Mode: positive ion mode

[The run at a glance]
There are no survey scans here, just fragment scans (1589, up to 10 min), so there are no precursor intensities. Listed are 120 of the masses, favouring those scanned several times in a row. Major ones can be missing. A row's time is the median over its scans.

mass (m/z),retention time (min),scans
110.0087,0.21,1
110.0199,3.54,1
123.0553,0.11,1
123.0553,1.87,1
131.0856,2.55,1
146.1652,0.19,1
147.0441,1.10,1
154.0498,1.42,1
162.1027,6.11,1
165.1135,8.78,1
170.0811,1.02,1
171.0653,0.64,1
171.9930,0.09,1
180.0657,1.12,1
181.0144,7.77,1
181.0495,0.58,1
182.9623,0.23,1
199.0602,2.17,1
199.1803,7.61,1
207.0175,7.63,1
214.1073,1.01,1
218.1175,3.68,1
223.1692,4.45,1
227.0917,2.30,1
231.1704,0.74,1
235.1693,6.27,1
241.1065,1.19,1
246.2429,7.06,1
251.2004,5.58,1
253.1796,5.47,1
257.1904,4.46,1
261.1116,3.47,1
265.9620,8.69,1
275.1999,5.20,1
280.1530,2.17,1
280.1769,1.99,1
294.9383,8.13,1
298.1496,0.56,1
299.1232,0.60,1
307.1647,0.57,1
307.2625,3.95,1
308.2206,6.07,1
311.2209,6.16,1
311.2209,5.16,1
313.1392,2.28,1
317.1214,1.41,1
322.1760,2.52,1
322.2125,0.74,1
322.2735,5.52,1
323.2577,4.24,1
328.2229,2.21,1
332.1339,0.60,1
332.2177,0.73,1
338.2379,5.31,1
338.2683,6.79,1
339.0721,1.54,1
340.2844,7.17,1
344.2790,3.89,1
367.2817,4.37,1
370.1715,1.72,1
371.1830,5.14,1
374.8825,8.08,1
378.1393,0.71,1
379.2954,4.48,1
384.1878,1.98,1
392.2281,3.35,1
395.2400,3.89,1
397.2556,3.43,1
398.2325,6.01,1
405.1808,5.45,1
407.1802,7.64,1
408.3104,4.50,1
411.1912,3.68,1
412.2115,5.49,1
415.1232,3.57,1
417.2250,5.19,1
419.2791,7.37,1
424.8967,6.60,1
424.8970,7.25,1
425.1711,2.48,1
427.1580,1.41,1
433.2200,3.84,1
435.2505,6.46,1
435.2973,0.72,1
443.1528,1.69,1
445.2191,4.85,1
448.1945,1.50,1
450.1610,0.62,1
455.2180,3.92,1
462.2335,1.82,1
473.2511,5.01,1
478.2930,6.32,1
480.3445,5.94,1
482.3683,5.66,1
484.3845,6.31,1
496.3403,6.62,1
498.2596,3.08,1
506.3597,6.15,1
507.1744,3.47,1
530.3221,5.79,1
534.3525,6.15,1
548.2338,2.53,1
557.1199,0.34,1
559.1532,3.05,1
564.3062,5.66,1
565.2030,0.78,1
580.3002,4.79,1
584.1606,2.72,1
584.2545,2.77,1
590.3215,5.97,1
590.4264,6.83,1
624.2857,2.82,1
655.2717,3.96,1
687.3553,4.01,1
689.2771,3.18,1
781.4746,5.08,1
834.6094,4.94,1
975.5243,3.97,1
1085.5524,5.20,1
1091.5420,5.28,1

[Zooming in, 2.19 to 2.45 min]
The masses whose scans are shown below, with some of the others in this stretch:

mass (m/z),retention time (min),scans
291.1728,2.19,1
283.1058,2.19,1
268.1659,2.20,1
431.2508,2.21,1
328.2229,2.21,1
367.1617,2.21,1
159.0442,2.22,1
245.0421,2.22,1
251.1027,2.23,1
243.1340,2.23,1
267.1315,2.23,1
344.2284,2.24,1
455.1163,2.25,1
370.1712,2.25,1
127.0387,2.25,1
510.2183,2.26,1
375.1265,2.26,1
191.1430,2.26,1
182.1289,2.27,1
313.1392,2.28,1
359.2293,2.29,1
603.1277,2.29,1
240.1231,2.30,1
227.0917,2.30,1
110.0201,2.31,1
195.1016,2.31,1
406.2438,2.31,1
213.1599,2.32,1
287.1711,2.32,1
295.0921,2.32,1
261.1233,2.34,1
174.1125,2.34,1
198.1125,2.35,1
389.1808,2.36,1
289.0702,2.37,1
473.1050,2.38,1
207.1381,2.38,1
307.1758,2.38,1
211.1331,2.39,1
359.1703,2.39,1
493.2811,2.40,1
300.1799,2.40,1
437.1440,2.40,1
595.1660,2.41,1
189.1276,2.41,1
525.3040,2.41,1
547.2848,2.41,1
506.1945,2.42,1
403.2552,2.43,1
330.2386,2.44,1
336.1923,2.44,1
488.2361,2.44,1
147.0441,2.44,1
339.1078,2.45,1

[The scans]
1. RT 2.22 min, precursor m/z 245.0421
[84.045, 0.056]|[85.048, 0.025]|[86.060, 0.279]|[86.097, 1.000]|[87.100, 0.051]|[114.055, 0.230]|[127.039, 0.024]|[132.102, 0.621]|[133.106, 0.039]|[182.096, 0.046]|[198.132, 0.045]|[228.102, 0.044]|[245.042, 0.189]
Fragments with one fitting formula: 114.055 C5H8NO2+, 86.060 C4H8NO+, 84.045 C4H6NO+.

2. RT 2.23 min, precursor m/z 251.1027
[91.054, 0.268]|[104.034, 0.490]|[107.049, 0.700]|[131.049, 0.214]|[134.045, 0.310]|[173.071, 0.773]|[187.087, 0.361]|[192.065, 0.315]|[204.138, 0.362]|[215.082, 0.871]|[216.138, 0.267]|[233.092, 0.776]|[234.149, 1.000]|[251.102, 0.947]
C12H15N2O4+; most likely C12H14N2O4 as [M+H]+. No structure assigned. (p = 0.76).
Assigned peaks: 91.054: C7H7+; 104.034: C3H6NO3+; 107.049: C7H7O+; 131.049: C9H7O+; 134.045: C4H8NO4+; 173.071: C10H9N2O+ (C2H6O3 lost); 187.087: C11H11N2O+ (CH2O2 + H2O lost); 192.065: C10H10NO3+ (C2H5NO lost); 215.082: C12H11N2O2+ (2 H2O lost); 233.092: C12H13N2O3+ (H2O lost); 251.102: C12H15N2O4+ (precursor)

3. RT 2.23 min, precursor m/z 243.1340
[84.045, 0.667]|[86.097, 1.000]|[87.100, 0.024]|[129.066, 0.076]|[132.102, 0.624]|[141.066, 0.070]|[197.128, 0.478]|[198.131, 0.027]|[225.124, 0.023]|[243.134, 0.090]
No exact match. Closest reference: Pyroglutamylvaline, CC(C)C(NC(=O)C1CCC(=O)N1)C(=O)O ([M+H]+ 229.1183), shifted by +14.0157 (+CH2). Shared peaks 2, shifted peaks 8. So [M+H]+ of C11H18N2O4. Likely change: one more CH2 (methylated form or homolog). The scaffold is a hypothesis.
Assigned peaks: 84.045: C4H6NO+; 86.097: C5H12N+; 129.066: C5H9N2O2+; 132.102: C6H14NO2+; 197.128: C10H17N2O2+ (CH2O2 lost); 225.124: C11H17N2O3+ (H2O lost); 243.134: C11H19N2O4+ (precursor)

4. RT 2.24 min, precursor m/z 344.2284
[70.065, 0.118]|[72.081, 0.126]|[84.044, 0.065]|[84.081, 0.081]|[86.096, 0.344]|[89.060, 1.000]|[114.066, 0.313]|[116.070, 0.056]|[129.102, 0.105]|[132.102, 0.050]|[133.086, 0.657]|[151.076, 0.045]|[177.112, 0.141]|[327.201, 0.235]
Ion formula C14H34NO8+; adduct and structure open. (p = 1.00). Class: Organooxygen compounds.
Assigned peaks: 89.060: C4H9O2+; 133.086: C6H13O3+; 151.076: C9H11O2+; 177.112: C8H17O4+; 327.201: C14H31O8+ (NH3 lost)

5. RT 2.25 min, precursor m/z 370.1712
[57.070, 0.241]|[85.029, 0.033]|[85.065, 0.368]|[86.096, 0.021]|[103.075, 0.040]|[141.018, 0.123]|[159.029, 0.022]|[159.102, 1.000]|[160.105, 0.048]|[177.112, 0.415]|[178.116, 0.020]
C14H28NO10+; most likely C14H24O10 as [M+NH4]+. No structure assigned. (p = 0.99).
Assigned peaks: 57.070: C4H9+; 85.065: C5H9O+; 103.075: C5H11O2+; 141.018: C6H5O4+; 159.102: C8H15O3+; 177.112: C8H17O4+

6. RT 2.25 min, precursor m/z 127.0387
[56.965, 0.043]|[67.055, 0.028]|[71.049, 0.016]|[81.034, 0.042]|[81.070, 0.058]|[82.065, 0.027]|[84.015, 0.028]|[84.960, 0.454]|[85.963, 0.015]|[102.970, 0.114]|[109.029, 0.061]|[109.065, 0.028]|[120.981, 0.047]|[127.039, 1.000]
Best ion formula, uncertain: C6H7O3+.

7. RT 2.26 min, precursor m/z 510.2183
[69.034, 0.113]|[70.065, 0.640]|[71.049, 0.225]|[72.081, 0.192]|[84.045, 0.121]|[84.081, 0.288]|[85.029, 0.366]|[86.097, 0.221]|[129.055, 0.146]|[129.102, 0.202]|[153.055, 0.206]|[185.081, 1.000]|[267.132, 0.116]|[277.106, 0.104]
Fragments with one fitting formula: 129.055 C6H9O3+, 86.097 C5H12N+, 85.029 C4H5O2+, 84.081 C5H10N+, 84.045 C4H6NO+, 72.081 C4H10N+, 71.049 C4H7O+, 70.065 C4H8N+, 69.034 C4H5O+.

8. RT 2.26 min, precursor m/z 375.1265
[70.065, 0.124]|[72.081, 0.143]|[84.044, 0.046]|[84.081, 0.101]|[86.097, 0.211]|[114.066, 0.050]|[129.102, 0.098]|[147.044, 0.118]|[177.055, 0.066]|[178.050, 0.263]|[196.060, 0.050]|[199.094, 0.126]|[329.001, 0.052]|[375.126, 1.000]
Elutes with scan 5, and together they fit one molecule, C14H24O10, as [M+NH4]+ there and [M+Na]+ here. Going by this scan only: Precursor loses C6H8O6 to 199.094. Fragments with one fitting formula: 129.102 C6H13N2O+, 86.097 C5H12N+, 84.081 C5H10N+, 84.044 C4H6NO+, 72.081 C4H10N+, 70.065 C4H8N+.

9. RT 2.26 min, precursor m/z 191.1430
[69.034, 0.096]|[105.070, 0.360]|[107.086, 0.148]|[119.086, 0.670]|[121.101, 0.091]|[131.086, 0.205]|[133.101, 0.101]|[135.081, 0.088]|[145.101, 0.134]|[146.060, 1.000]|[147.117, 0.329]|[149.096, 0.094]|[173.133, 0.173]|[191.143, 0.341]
Ion formula C13H19O+; adduct and structure open. (p = 1.00).
Assigned peaks: 69.034: C4H5O+; 105.070: C8H9+ (C5H10O lost); 107.086: C8H11+ (C5H8O lost); 119.086: C9H11+ (C4H8O lost); 121.101: C9H13+ (C4H6O lost); 131.086: C10H11+ (C3H8O lost); 133.101: C10H13+ (C3H6O lost); 135.081: C9H11O+ (C4H8 lost); 145.101: C11H13+ (C2H6O lost); 147.117: C11H15+ (C2H4O lost); 149.096: C10H13O+ (C3H6 lost); 173.133: C13H17+ (H2O lost); 191.143: C13H19O+ (precursor)
Candidates for C13H18O [M+H]+, with the chance of each: 4-[(E)-but-2-enylidene]-3,5,5-trimethylcyclohex-2-en-1-one, CC=CC=C1C(C)=CC(=O)CC1(C)C 0.08; 4,4,9-trimethyl-8-methylidenebicyclo[3.3.1]non-6-en-2-one, C=C1C=CC2C(C)C1C(=O)CC2(C)C 0.04; something else 0.88

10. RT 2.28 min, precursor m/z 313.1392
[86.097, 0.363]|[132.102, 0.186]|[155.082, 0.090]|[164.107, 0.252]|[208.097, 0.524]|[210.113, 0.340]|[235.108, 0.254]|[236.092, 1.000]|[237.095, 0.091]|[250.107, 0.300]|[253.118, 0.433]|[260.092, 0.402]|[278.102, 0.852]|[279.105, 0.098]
Ion formula C14H21N2O6+; adduct and structure open. (p = 0.99).
Assigned peaks: 86.097: C5H12N+; 132.102: C6H14NO2+; 155.082: C7H11N2O2+; 164.107: C10H14NO+; 208.097: C11H14NO3+; 210.113: C11H16NO3+; 235.108: C12H15N2O3+ (C2H6O3 lost); 236.092: C12H14NO4+ (C2H7NO2 lost); 250.107: C13H16NO4+ (CH5NO2 lost); 253.118: C12H17N2O4+ (C2H4O2 lost); 260.092: C14H14NO4+ (2 H2O + NH3 lost); 278.102: C14H16NO5+ (H2O + NH3 lost)

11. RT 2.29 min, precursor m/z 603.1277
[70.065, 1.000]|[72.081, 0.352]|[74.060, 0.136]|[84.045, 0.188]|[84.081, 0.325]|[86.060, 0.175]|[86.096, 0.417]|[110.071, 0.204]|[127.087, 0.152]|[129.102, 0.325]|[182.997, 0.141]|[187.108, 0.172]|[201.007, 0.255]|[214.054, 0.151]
Fragments with one fitting formula: 129.102 C6H13N2O+, 127.087 C6H11N2O+, 110.071 C5H8N3+, 86.096 C5H12N+, 86.060 C4H8NO+, 84.081 C5H10N+, 84.045 C4H6NO+, 74.060 C3H8NO+, 72.081 C4H10N+, 70.065 C4H8N+.

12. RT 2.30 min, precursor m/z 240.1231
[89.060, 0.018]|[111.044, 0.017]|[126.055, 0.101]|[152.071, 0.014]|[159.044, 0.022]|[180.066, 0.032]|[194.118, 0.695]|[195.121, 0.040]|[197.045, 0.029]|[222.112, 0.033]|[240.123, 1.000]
C12H18NO4+; most likely C12H17NO4 as [M+H]+. No structure assigned. (p = 0.98).
Assigned peaks: 126.055: C6H8NO2+; 180.066: C9H10NO3+ (C3H8O lost); 194.118: C11H16NO2+ (CH2O2 lost); 222.112: C12H16NO3+ (H2O lost); 240.123: C12H18NO4+ (precursor)

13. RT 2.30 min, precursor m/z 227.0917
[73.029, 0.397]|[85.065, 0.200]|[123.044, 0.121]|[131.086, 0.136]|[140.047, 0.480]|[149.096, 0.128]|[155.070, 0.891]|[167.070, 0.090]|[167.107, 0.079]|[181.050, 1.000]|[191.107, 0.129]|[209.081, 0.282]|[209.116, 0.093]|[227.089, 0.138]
[M+H]+ of C11H14O5; best candidate, uncertain: COc1cc(C(=O)CCO)cc(OC)c1O. (p = 0.63). Class: Organooxygen compounds.
Assigned peaks: 73.029: C3H5O2+; 85.065: C5H9O+; 123.044: C7H7O2+; 131.086: C10H11+ (CH4O5 lost); 140.047: C7H8O3+•; 149.096: C10H13O+ (CH2O4 lost); 155.070: C8H11O3+ (C3H4O2 lost); 167.070: C9H11O3+ (C2H4O2 lost); 181.050: C9H9O4+ (C2H6O lost); 209.081: C11H13O4+ (H2O lost); 227.089: C11H15O5+ (precursor)
Candidates for C11H14O5 [M+H]+, with the chance of each: COc1cc(C(=O)CCO)cc(OC)c1O 0.63; something else 0.37

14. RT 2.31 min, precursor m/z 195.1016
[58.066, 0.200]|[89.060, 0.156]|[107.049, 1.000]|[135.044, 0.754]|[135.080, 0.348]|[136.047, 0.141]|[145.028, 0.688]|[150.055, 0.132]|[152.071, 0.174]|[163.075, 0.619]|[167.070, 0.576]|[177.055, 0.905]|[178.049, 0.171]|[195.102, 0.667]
Ion formula C11H15O3+; adduct and structure open. (p = 1.00).
Assigned peaks: 107.049: C7H7O+ (C4H8O2 lost); 135.044: C8H7O2+ (C3H8O lost); 135.080: C9H11O+ (C2H4O2 lost); 163.075: C10H11O2+ (CH4O lost); 167.070: C9H11O3+ (C2H4 lost); 195.102: C11H15O3+ (precursor)
Candidates for C11H14O3 [M+H]+, with the chance of each: 2,6-Dimethoxy-4-(1-propenyl)phenol, CC=Cc1cc(OC)c(O)c(OC)c1 0.31; COc1cc2c(c(OC)c1O)CCC2 0.04; 2,4-dimethoxy-6-[(E)-prop-1-enyl]phenol, CC=Cc1cc(OC)cc(OC)c1O 0.04; something else 0.61

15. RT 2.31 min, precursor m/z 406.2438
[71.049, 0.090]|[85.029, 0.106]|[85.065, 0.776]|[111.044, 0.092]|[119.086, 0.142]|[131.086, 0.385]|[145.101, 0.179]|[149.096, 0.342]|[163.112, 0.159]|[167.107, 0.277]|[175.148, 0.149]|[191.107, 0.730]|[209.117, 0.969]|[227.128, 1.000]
C19H36NO8+; most likely C19H32O8 as [M+NH4]+. No structure assigned. (p = 0.80).
Assigned peaks: 71.049: C4H7O+; 85.029: C4H5O2+; 85.065: C5H9O+; 111.044: C6H7O2+; 119.086: C9H11+; 131.086: C10H11+; 145.101: C11H13+; 149.096: C10H13O+; 163.112: C11H15O+; 167.107: C10H15O2+; 175.148: C13H19+; 191.107: C12H15O2+; 209.117: C12H17O3+; 227.128: C12H19O4+

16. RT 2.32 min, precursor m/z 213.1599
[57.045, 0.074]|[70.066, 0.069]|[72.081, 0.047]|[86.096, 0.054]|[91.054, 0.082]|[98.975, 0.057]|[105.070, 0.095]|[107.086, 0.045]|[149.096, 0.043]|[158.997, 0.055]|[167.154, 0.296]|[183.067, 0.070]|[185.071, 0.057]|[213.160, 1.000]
Best ion formula, uncertain: C11H21N2O2+. (p = 0.80).
Assigned peaks: 57.045: C2H5N2+; 70.066: C4H8N+; 72.081: C4H10N+; 86.096: C5H12N+; 91.054: C7H7+; 105.070: C8H9+; 107.086: C8H11+; 149.096: C10H13O+; 167.154: C10H19N2+ (CH2O2 lost); 213.160: C11H21N2O2+ (precursor)

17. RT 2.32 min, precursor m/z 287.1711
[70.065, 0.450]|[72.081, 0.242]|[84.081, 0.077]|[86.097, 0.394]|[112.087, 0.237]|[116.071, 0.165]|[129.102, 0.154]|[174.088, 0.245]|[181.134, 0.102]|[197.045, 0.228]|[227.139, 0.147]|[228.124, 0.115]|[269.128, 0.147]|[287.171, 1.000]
C12H23N4O4+; most likely C12H22N4O4 as [M+H]+. No structure assigned. (p = 0.95).
Assigned peaks: 70.065: C4H8N+; 72.081: C4H10N+; 84.081: C5H10N+; 86.097: C5H12N+; 112.087: C5H10N3+; 116.071: C5H10NO2+; 129.102: C6H13N2O+; 174.088: C6H12N3O3+; 181.134: C10H17N2O+; 227.139: C11H19N2O3+ (CH4N2O lost); 228.124: C11H18NO4+ (CH5N3 lost); 287.171: C12H23N4O4+ (precursor)

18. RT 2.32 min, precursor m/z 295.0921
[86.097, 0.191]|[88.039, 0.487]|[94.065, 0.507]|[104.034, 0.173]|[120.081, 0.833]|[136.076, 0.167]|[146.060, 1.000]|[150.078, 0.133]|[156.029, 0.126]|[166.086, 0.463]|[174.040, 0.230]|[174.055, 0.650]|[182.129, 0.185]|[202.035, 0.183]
C13H15N2O6+; most likely C13H14N2O6 as [M+H]+. No structure assigned. (p = 0.98).
Assigned peaks: 88.039: C3H6NO2+; 94.065: C6H8N+; 104.034: C3H6NO3+; 120.081: C8H10N+; 136.076: C8H10NO+; 146.060: C9H8NO+; 150.078: C8H10N2O+•; 156.029: C6H6NO4+; 166.086: C9H12NO2+; 174.040: C6H8NO5+; 174.055: C10H8NO2+; 202.035: C7H8NO6+ (C6H7N lost)
Candidates for C13H14N2O6 [M+H]+, with the chance of each: Nc1ccccc1C(=O)CC(NC(=O)CC(=O)O)C(=O)O (in silico) 0.15; something else 0.85

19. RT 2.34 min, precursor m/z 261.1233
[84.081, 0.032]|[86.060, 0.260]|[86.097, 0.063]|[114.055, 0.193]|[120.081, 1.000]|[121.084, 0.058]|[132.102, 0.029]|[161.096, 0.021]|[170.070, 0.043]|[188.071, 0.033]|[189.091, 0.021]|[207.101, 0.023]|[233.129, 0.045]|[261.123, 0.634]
[M+H]+ of C14H16N2O3. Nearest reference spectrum cyclo(Phe-4-Hyp), c1cccc(CC2NC(=O)C3CC(O)CN3C2=O)c1; the fit is partial, so an isomer is as likely.
Assigned peaks: 114.055: C5H8NO2+; 120.081: C8H10N+; 233.129: C13H17N2O2+ (CO lost); 261.123: C14H17N2O3+ (precursor)

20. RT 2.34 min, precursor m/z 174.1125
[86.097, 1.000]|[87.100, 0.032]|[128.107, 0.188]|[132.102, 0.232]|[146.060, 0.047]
N-acetyl-l-leucine, C8H15NO3, [M+H]+, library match (level 2). SMILES CC(=O)NC(CC(C)C)C(=O)O Stereochemistry is not determined.
Assigned peaks: 86.097: C5H12N+ (C3H4O3 lost); 128.107: C7H14NO+ (CH2O2 lost); 132.102: C6H14NO2+ (C2H2O lost)

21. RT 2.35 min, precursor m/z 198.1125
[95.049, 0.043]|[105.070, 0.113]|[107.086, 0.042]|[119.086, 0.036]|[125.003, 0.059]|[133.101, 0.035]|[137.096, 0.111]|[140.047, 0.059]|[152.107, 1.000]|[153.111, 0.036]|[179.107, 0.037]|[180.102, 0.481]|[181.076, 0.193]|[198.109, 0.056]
Ion formula C10H16NO3+; adduct and structure open. (p = 0.99).
Assigned peaks: 95.049: C6H7O+; 105.070: C8H9+ (C2H7NO3 lost); 107.086: C8H11+ (C2H5NO3 lost); 137.096: C9H13O+ (CH3NO2 lost); 152.107: C9H14NO+ (CH2O2 lost); 180.102: C10H14NO2+ (H2O lost)

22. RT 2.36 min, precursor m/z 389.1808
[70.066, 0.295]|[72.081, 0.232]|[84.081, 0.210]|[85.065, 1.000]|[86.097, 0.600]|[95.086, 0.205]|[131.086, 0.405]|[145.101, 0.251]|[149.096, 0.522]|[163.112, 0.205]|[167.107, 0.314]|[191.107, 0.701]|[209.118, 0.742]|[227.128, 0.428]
Precursor loses C6H10O5 to 227.128, C6H12O6 to 209.118. Fragments with one fitting formula: 149.096 C10H13O+, 145.101 C11H13+, 131.086 C10H11+, 95.086 C7H11+, 86.097 C5H12N+, 85.065 C5H9O+, 84.081 C5H10N+, 72.081 C4H10N+, 70.066 C4H8N+.

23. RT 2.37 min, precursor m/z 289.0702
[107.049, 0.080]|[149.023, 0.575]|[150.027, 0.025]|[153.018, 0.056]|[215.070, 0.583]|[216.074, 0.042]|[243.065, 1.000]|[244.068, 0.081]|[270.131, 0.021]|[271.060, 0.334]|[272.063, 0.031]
Likely Dihydrokaempferol, O=C1c2c(O)cc(O)cc2OC(c2ccc(O)cc2)C1O (C15H12O6, [M+H]+). (p = 0.73). Class: Flavonoids.
Assigned peaks: 107.049: C7H7O+; 149.023: C8H5O3+; 153.018: C7H5O4+; 215.070: C13H11O3+ (C2H2O3 lost); 243.065: C14H11O4+ (CH2O2 lost); 271.060: C15H11O5+ (H2O lost)
Candidates for C15H12O6 [M+H]+, with the chance of each: Dihydrokaempferol, O=C1c2c(O)cc(O)cc2OC(c2ccc(O)cc2)C1O 0.73; something else 0.27

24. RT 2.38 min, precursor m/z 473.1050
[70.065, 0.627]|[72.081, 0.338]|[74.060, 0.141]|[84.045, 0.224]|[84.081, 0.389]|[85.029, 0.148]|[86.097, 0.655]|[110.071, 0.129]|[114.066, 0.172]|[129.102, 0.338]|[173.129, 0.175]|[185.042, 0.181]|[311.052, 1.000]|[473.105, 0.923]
Precursor loses C6H10O5 to 311.052. Fragments with one fitting formula: 114.066 C4H8N3O+, 86.097 C5H12N+, 85.029 C4H5O2+, 84.081 C5H10N+, 84.045 C4H6NO+, 74.060 C3H8NO+, 72.081 C4H10N+, 70.065 C4H8N+.

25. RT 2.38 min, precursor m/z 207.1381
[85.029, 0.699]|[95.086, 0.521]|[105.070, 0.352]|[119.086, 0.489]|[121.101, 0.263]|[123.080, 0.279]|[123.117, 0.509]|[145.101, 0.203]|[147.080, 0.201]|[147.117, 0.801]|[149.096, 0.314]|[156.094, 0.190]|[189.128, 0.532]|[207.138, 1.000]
Ion formula C13H19O2+; adduct and structure open. (p = 0.99).
Assigned peaks: 85.029: C4H5O2+; 95.086: C7H11+; 105.070: C8H9+; 119.086: C9H11+ (C4H8O2 lost); 121.101: C9H13+ (C4H6O2 lost); 123.080: C8H11O+ (C5H8O lost); 123.117: C9H15+ (C4H4O2 lost); 145.101: C11H13+ (C2H6O2 lost); 147.080: C10H11O+ (C3H8O lost); 147.117: C11H15+ (C2H4O2 lost); 149.096: C10H13O+ (C3H6O lost); 156.094: C12H12+•; 189.128: C13H17O+ (H2O lost); 207.138: C13H19O2+ (precursor)

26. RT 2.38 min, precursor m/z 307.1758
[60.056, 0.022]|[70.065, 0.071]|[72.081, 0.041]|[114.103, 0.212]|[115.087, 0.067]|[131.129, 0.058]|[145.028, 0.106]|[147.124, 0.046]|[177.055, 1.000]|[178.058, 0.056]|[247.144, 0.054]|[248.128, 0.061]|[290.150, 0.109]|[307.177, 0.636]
Level 3: C15H22N4O3 | [M+H]+ | Feruloyl agmatine or isomer | COc1cc(C=CC(=O)NCCCCN=C(N)N)ccc1O.
Assigned peaks: 72.081: C4H10N+; 114.103: C5H12N3+; 131.129: C5H15N4+; 145.028: C9H5O2+; 177.055: C10H9O3+; 307.177: C15H23N4O3+ (precursor)

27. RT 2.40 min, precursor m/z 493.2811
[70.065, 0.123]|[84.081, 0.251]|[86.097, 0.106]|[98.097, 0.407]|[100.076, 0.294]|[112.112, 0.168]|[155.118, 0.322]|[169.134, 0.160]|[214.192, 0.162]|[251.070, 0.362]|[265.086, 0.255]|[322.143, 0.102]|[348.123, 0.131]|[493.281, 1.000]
C28H37N4O4+; most likely C28H36N4O4 as [M+H]+. No structure assigned. (p = 0.98).
Assigned peaks: 70.065: C4H8N+; 84.081: C5H10N+; 86.097: C5H12N+; 98.097: C6H12N+; 100.076: C5H10NO+; 112.112: C7H14N+; 155.118: C8H15N2O+; 169.134: C9H17N2O+; 214.192: C11H24N3O+; 251.070: C16H11O3+; 265.086: C17H13O3+; 322.143: C20H20NO3+; 348.123: C21H18NO4+; 493.281: C28H37N4O4+ (precursor)
Candidates for C28H36N4O4 [M+H]+, with the chance of each: O=C1C2c3cc(ccc3OC2c2ccc(O)cc2)C2CC(O)=NCCCN1CCCCNCCCN2 0.28; O=C1CC2NCCCNCCCCN(CCCN1)C(=O)C=Cc1ccc(O)c(c1)Oc1ccc2cc1 0.17; O=C1CC2NCCCCNCCCN(CCCN1)C(=O)C1c3cc2ccc3OC1c1ccc(O)cc1 0.05; O=C1CC2NCCCNCCCCN(CCCN1)C(=O)C1c3c(cccc32)OC1c1ccc(O)cc1 0.04; something else 0.46

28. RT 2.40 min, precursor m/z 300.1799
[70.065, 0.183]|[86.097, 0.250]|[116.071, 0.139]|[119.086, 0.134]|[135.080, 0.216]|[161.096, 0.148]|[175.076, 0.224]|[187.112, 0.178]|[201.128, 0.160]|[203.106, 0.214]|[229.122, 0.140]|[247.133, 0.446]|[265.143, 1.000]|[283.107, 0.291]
Ion formula C15H26NO5+; adduct and structure open. (p = 1.00).
Assigned peaks: 119.086: C9H11+; 135.080: C9H11O+; 161.096: C11H13O+; 187.112: C13H15O+; 201.128: C14H17O+; 203.106: C13H15O2+; 229.122: C15H17O2+; 247.133: C15H19O3+ (2 H2O + NH3 lost); 265.143: C15H21O4+ (H2O + NH3 lost)

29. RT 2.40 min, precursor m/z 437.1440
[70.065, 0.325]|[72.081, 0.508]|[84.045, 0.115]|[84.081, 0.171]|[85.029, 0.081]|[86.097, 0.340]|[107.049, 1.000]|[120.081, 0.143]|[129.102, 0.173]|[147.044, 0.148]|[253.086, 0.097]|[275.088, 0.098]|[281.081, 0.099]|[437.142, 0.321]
Fragments with one fitting formula: 120.081 C8H10N+, 107.049 C7H7O+, 86.097 C5H12N+, 85.029 C4H5O2+, 84.081 C5H10N+, 84.045 C4H6NO+, 72.081 C4H10N+, 70.065 C4H8N+.

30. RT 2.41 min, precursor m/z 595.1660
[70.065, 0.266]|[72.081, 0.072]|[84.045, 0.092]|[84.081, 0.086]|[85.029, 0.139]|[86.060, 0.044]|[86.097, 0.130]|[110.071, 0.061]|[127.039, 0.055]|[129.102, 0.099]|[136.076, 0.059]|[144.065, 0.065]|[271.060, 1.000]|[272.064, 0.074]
Precursor loses C12H20O10 to 271.060. Fragments with one fitting formula: 144.065 C6H10NO3+, 127.039 C6H7O3+, 86.097 C5H12N+, 85.029 C4H5O2+, 84.081 C5H10N+, 84.045 C4H6NO+, 72.081 C4H10N+, 70.065 C4H8N+.

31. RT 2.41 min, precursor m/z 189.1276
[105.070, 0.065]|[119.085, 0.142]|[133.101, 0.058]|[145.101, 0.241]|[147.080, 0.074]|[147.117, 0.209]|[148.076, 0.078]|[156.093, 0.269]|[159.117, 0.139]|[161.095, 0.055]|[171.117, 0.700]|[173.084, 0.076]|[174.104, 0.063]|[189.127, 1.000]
Ion formula C13H17O+; adduct and structure open. (p = 1.00).
Assigned peaks: 105.070: C8H9+ (C5H8O lost); 119.085: C9H11+ (C4H6O lost); 133.101: C10H13+ (C3H4O lost); 145.101: C11H13+ (C2H4O lost); 147.080: C10H11O+ (C3H6 lost); 147.117: C11H15+ (C2H2O lost); 156.093: C12H12+•; 159.117: C12H15+ (CH2O lost); 161.095: C11H13O+ (C2H4 lost); 171.117: C13H15+ (H2O lost); 189.127: C13H17O+ (precursor)

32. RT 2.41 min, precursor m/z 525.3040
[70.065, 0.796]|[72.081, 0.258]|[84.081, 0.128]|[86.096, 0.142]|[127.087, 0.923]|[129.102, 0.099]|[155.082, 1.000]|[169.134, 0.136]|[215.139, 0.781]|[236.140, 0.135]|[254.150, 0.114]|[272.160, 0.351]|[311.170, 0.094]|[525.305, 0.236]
Best ion formula, uncertain: C24H41N6O7+. (p = 0.72).
Assigned peaks: 70.065: C4H8N+; 72.081: C4H10N+; 84.081: C5H10N+; 86.096: C5H12N+; 127.087: C6H11N2O+; 129.102: C6H13N2O+; 155.082: C7H11N2O2+; 169.134: C9H17N2O+; 215.139: C10H19N2O3+; 236.140: C12H18N3O2+; 254.150: C12H20N3O3+; 272.160: C12H22N3O4+; 311.170: C14H23N4O4+; 525.305: C24H41N6O7+ (precursor)

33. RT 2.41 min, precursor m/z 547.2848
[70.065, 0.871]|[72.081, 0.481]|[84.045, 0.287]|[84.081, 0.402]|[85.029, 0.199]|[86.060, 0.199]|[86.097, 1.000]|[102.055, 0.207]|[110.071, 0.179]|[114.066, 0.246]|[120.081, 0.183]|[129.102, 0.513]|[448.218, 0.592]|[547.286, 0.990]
Fragments with one fitting formula: 120.081 C8H10N+, 114.066 C4H8N3O+, 110.071 C5H8N3+, 102.055 C4H8NO2+, 86.097 C5H12N+, 86.060 C4H8NO+, 85.029 C4H5O2+, 84.081 C5H10N+, 84.045 C4H6NO+, 72.081 C4H10N+, 70.065 C4H8N+.

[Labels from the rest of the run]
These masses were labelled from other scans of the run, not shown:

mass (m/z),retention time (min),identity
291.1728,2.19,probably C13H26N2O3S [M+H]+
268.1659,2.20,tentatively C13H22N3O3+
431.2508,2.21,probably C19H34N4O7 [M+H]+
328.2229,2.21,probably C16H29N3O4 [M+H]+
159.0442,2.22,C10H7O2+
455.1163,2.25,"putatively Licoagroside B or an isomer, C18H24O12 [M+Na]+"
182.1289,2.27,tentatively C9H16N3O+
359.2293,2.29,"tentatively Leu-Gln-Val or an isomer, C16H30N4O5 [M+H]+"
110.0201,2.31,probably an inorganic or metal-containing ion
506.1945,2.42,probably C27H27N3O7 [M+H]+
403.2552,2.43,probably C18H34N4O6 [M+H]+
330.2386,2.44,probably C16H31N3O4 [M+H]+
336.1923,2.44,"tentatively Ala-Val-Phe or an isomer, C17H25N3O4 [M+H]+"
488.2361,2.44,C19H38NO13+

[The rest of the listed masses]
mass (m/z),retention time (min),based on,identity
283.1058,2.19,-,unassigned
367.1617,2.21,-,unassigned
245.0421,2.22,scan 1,unassigned
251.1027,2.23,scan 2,probably C12H14N2O4 [M+H]+
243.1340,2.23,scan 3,probably C11H18N2O4 [M+H]+
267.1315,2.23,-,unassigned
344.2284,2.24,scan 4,C14H34NO8+
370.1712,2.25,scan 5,probably C14H24O10 [M+NH4]+
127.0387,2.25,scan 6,tentatively C6H7O3+
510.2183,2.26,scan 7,unassigned
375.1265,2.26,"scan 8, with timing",probably [M+Na]+ of the molecule that gives 370.1712 (C14H24O10)
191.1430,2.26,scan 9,C13H19O+
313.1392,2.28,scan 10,C14H21N2O6+
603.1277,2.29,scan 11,unassigned
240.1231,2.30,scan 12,probably C12H17NO4 [M+H]+
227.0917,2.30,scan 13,"tentatively COc1cc(C(=O)CCO)cc(OC)c1O, C11H14O5 [M+H]+"
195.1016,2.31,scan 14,C11H15O3+
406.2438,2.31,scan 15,probably C19H32O8 [M+NH4]+
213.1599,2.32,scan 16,tentatively C11H21N2O2+
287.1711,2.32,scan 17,probably C12H22N4O4 [M+H]+
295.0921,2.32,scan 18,probably C13H14N2O6 [M+H]+
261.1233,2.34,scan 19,"tentatively cyclo(Phe-4-Hyp) or an isomer, C14H16N2O3 [M+H]+"
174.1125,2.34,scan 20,"putatively N-acetyl-l-leucine or an isomer, C8H15NO3 [M+H]+"
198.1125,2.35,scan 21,C10H16NO3+
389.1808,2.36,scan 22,unassigned
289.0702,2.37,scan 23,"likely Dihydrokaempferol, C15H12O6 [M+H]+"
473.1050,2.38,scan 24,unassigned
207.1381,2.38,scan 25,C13H19O2+
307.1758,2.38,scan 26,"tentatively Feruloyl agmatine or an isomer, C15H22N4O3 [M+H]+"
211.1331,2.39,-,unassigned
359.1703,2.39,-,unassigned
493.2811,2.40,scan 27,probably C28H36N4O4 [M+H]+
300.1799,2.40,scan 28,C15H26NO5+
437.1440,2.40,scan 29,unassigned
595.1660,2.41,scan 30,unassigned
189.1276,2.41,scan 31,C13H17O+
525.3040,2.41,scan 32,tentatively C24H41N6O7+
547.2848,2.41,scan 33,unassigned
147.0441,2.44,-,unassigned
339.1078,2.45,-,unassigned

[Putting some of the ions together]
- At 2.25 min, 2 masses probably come from one molecule, C14H24O10: 370.1712 [M+NH4]+ and 375.1265 [M+Na]+.